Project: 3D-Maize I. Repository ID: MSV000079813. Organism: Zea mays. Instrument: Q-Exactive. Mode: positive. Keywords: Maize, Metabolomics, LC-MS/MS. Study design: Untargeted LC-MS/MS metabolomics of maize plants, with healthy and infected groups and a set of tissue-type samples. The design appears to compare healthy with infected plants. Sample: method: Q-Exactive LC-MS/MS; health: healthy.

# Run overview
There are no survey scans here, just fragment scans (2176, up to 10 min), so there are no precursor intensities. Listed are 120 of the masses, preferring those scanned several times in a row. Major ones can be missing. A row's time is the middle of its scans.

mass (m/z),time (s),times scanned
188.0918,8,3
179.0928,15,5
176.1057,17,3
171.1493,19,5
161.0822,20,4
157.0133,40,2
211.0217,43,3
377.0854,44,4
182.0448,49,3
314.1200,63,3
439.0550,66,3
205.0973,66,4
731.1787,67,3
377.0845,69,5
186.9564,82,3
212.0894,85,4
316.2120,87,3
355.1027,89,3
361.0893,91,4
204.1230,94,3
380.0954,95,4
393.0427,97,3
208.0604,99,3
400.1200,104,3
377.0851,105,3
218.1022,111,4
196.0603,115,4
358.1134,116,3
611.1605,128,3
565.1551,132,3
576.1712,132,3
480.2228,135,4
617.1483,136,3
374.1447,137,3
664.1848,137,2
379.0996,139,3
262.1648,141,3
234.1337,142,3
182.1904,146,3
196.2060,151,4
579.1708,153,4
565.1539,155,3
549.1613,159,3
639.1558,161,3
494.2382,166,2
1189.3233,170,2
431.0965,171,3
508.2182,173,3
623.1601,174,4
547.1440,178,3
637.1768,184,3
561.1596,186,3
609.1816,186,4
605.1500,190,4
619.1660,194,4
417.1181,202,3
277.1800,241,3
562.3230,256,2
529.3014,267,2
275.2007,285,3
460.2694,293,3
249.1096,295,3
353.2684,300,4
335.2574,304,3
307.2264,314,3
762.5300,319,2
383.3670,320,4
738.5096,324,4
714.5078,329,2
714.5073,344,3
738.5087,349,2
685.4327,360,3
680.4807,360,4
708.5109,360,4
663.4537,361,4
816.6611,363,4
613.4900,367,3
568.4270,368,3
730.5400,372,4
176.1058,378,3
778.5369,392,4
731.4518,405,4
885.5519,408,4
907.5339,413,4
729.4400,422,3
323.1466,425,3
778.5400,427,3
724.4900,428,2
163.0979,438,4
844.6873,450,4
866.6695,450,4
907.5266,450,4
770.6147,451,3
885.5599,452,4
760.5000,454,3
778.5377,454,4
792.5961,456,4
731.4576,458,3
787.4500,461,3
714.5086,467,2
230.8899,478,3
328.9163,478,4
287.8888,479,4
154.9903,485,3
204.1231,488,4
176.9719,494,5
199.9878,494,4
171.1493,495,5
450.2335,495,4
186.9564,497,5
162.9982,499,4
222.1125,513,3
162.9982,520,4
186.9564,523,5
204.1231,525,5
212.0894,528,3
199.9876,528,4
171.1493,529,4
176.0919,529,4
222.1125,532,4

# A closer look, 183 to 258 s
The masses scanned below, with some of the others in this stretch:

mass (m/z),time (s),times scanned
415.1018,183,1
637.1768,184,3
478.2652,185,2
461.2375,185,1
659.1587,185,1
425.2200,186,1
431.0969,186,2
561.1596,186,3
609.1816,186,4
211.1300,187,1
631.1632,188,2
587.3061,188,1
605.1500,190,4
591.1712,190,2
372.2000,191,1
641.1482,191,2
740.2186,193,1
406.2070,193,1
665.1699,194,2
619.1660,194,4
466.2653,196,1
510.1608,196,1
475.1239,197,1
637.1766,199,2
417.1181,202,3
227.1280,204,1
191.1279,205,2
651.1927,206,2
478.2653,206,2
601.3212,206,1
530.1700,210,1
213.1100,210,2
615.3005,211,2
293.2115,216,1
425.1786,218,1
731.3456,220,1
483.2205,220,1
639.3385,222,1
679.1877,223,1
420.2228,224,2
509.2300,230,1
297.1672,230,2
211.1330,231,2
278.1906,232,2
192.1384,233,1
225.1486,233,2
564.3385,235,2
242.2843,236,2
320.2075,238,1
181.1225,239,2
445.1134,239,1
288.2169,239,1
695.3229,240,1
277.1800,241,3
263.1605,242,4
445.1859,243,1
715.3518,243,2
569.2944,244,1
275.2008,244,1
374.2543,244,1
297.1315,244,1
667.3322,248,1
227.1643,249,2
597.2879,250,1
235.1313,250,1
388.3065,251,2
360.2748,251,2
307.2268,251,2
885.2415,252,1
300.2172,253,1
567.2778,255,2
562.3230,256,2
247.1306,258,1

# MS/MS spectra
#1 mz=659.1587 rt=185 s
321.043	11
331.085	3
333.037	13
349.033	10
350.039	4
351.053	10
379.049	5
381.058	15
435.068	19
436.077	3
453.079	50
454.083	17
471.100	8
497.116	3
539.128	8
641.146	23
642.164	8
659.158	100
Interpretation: Ion C29H32NaO16+, likely [M+Na]+ of C29H32O16; structure open. Class: Flavonoids.

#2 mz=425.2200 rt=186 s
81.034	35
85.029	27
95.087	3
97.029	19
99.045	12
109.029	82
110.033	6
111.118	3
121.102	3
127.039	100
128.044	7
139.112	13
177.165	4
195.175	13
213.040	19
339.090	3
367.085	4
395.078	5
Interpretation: The ion is C22H33O8+.

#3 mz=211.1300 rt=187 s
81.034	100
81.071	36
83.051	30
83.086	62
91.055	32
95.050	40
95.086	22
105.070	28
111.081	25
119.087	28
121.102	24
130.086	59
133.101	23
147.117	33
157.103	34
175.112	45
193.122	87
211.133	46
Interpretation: The ion is C12H19O3+.

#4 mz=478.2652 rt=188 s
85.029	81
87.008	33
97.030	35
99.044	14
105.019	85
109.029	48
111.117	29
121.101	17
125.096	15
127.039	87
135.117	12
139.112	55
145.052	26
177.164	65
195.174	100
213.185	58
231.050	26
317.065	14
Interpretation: Ion C22H40NO10+, likely [M+NH4]+ of C22H36O10; structure open.

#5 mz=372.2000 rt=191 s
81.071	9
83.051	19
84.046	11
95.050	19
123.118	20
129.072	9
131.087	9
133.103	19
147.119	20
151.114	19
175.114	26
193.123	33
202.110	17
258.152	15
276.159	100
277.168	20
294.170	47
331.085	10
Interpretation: Unknown.

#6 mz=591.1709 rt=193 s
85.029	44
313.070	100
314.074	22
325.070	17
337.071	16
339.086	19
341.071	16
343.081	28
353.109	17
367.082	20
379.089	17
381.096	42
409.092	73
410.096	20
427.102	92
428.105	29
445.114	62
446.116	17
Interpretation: Ion C28H31O14+, likely [M+H]+ of C28H30O14; structure open. Class: Flavonoids.

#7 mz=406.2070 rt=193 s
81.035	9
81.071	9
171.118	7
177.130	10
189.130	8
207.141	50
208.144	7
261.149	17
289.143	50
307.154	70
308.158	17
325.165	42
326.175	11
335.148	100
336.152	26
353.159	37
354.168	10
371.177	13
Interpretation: Ion C18H32NO9+, likely [M+NH4]+ of C18H28O9; structure open.

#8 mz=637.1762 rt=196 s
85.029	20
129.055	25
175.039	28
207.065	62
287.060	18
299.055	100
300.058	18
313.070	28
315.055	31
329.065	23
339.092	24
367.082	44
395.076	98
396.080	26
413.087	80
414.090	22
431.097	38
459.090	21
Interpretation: Ion C29H33O16+, likely [M+H]+ of C29H32O16; structure open.

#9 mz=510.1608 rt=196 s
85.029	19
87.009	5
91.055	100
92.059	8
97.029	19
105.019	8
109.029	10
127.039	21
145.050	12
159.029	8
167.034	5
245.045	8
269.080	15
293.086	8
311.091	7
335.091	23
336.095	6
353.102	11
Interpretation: Ion C23H28NO12+, likely [M+NH4]+ of C23H24O12; structure open. Class: Organooxygen compounds.

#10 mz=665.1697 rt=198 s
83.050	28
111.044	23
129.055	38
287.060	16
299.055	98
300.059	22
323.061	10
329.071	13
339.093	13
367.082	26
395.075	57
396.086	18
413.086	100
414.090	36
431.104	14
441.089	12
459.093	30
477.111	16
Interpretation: Ion C30H33O17+, likely [M+H]+ of C30H32O17; structure open.

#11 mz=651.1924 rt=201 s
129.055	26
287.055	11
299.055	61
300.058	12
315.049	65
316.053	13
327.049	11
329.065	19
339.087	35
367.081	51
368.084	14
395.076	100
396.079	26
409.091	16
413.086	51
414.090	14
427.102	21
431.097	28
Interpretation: Ion C30H35O16+, likely [M+H]+ of C30H34O16; structure open. Class: Flavonoids.

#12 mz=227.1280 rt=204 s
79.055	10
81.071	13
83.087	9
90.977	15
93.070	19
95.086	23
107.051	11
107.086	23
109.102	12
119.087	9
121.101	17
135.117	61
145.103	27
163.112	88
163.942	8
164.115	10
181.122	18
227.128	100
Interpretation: Ion C12H19O4+, likely [M+H]+ of C12H18O4; structure open.

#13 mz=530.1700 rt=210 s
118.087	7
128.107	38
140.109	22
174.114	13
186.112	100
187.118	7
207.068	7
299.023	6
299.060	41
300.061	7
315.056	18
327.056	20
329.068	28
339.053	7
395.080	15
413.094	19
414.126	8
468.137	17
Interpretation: Small ions: 174.114 C8H16NO3+, 128.107 C7H14NO+.

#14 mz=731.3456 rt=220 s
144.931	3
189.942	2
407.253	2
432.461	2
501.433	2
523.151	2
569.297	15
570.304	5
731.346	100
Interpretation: Tentative composition C34H52N4NaO12+.

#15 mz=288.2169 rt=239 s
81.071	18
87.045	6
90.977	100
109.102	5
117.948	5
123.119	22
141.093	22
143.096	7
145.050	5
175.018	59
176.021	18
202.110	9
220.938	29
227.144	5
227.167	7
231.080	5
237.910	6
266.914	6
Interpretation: Tentative composition C15H30NO4+. Much of the strong signal is not assigned to this ion.

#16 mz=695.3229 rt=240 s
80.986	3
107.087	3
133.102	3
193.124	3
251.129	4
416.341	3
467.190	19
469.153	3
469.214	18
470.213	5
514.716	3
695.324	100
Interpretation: Tentative composition C33H52NaO14+. This ion alone may not settle the call.

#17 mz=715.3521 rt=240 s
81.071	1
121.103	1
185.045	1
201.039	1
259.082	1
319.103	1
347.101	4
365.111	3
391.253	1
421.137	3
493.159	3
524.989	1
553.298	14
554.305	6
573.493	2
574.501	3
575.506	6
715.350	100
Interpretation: Losses from the precursor: C6H10O5 to 553.298. Tentative composition C33H56NaO15+. This ion alone may not settle the call.

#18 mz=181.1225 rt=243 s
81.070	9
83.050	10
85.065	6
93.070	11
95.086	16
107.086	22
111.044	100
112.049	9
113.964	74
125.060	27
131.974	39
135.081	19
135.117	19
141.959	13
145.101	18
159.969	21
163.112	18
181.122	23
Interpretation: Losses from the precursor: H2O to 163.112, CH2O2 to 135.117, C2H6O to 135.081, C4H8 to 125.060. Ion C11H17O2+, likely [M+H]+ of C11H16O2; structure open.

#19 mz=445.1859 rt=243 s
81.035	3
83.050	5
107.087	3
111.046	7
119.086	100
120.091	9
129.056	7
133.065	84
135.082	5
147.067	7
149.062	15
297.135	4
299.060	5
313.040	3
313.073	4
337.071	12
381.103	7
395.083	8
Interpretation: Small ions: 147.067 C7H7N4+, 119.086 C9H11+.

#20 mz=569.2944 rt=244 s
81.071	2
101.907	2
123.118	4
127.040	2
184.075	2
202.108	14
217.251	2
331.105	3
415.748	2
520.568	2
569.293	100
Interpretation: Tentative composition C27H46NaO11+. This ion alone may not settle the call.

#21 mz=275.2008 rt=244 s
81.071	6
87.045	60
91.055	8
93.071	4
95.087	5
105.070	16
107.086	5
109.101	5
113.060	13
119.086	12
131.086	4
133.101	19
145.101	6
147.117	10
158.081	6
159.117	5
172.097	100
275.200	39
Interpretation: The ion is C18H27O2+.

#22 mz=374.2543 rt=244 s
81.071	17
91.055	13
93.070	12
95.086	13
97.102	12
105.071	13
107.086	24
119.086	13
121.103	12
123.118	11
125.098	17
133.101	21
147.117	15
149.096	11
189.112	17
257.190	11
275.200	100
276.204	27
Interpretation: Small ions: 147.117 C11H15+, 133.101 C10H13+, 107.086 C8H11+, 91.055 C7H7+, 81.071 C6H9+. Candidate ion formulas, none certain: C19H36NO6+, score 0.50.

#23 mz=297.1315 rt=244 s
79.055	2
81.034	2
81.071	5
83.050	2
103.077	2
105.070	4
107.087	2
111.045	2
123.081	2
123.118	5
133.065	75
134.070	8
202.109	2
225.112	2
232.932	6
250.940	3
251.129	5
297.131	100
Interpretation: Small ions: 123.118 C9H15+.

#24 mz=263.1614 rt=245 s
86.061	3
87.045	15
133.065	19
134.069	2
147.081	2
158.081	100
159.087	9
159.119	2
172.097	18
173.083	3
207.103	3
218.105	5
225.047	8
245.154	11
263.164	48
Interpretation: Tentative composition C11H23N2O5+. A better scan would help confirm this.

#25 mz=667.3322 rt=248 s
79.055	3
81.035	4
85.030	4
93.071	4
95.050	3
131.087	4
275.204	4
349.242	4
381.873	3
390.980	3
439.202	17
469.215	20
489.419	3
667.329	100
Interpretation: Tentative composition C32H52NaO13+. This ion alone may not settle the call.

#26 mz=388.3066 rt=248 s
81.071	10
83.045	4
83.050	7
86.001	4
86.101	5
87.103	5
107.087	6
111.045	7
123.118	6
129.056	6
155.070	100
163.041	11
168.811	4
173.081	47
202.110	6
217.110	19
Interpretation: Tentative composition C21H42NO5+. A better scan would help confirm this.

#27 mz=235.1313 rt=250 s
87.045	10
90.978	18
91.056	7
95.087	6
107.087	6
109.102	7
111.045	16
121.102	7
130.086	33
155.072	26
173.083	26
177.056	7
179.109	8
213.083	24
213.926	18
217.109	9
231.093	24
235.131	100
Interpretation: The ion is C12H20NaO3+. This ion alone may not settle the call.

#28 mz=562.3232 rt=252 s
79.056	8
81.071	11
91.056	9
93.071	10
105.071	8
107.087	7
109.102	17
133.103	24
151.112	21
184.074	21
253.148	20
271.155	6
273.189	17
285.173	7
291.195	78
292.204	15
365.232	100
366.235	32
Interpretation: Tentative composition C27H48NO11+.

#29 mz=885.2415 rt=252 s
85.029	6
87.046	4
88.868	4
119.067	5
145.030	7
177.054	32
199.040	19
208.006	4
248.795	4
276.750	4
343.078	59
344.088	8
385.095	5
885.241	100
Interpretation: [M+Na]+ of C40H46O21; a weak lead is COc1cc(C=CC(=O)OCC2OC(COC(C)=O)(OC3OC(COC(C)=O)C(O)C(OC(C)=O)C3OC(C)=O)C(OC(=O)C=Cc3ccc(O)c(OC)c3)C2O)ccc1O or something close to it. Class: Carboxylic acids and derivatives.

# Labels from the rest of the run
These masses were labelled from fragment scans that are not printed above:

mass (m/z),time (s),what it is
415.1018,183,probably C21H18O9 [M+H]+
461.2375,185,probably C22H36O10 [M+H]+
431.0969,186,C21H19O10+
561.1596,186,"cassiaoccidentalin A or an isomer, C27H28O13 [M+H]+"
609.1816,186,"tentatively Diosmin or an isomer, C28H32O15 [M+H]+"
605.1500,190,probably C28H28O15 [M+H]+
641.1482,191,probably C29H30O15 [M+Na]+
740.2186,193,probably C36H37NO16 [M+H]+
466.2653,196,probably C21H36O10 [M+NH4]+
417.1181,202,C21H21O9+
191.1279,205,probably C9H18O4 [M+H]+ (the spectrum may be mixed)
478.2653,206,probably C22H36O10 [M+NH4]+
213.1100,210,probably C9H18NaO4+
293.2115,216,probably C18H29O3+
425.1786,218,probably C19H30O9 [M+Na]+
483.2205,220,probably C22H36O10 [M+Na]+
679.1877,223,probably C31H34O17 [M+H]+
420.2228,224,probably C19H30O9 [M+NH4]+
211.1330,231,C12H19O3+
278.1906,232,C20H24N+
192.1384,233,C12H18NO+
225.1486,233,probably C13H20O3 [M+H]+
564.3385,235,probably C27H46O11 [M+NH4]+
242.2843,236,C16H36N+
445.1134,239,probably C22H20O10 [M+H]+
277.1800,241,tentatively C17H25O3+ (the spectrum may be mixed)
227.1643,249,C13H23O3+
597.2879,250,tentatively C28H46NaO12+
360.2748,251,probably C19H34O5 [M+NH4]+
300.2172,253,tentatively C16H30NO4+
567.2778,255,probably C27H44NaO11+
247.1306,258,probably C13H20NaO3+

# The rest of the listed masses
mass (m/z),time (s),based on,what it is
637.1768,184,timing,probably [M+H]+ of the molecule that gives 659.1587 (C29H32O16)
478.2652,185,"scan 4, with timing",probably [M+NH4]+ of the molecule that gives 461.2375 (C22H36O10)
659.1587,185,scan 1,probably C29H32O16 [M+Na]+
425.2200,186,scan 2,C22H33O8+
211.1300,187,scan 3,C12H19O3+
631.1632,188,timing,probably [M+Na]+ of the molecule that gives 609.1816 (tentatively Diosmin or an isomer)
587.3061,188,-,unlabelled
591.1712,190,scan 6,probably C28H30O14 [M+H]+
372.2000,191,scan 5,unlabelled
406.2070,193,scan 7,probably C18H28O9 [M+NH4]+
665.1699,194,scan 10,probably C30H32O17 [M+H]+
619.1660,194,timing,probably [M+H]+ of the molecule that gives 641.1482 (C29H30O15)
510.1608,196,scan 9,probably C23H24O12 [M+NH4]+
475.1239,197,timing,probably [M+H-H2O]+ of the molecule that gives 510.1608 (C23H24O12)
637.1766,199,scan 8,probably C29H32O16 [M+H]+
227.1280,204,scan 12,probably C12H18O4 [M+H]+
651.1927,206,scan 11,probably C30H34O16 [M+H]+
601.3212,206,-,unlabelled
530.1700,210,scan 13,unlabelled
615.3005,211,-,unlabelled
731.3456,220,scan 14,tentatively C34H52N4NaO12+
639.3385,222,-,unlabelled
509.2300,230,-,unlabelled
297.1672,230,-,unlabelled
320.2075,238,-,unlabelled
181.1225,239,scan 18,probably C11H16O2 [M+H]+
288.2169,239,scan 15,tentatively C15H30NO4+ (the spectrum may be mixed)
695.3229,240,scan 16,tentatively C33H52NaO14+
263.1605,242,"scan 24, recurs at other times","tentatively C11H23N2O5+ (perhaps background, or a peak's tail)"
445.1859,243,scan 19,unlabelled
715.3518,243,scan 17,tentatively C33H56NaO15+
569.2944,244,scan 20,tentatively C27H46NaO11+
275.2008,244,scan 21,C18H27O2+
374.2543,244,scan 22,unlabelled
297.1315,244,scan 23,unlabelled
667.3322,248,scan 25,tentatively C32H52NaO13+
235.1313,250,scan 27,probably C12H20NaO3+
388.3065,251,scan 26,tentatively C21H42NO5+
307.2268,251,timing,probably [M+H-2H2O]+ of the molecule that gives 360.2748 (C19H34O5)
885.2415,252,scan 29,"tentatively COc1cc(C=CC(=O)OCC2OC(COC(C)=O)(OC3OC(COC(C)=O)C(O)C(OC(C)=O)C3OC(C)=O)C(OC(=O)C=Cc3ccc(O)c(OC)c3)C2O)ccc1O or an isomer, C40H46O21 [M+Na]+"
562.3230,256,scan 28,tentatively C27H48NO11+

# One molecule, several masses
- At 185 s, 2 masses probably come from one molecule, C22H36O10: 461.2375 [M+H]+ and 478.2652 [M+NH4]+.
- At 185 s, 2 masses probably come from one molecule, C29H32O16: 659.1587 [M+Na]+ and 637.1768 [M+H]+.
- At 186 s, 2 masses probably come from one molecule, tentatively Diosmin or an isomer (C28H32O15): 609.1816 [M+H]+ and 631.1632 [M+Na]+.
- At 191 s, 2 masses probably come from one molecule, C29H30O15: 641.1482 [M+Na]+ and 619.1660 [M+H]+.
- At 196 s, 2 masses probably come from one molecule, C23H24O12: 510.1608 [M+NH4]+ and 475.1239 [M+H-H2O]+.
- At 251 s, 2 masses probably come from one molecule, C19H34O5: 360.2748 [M+NH4]+ and 307.2268 [M+H-2H2O]+.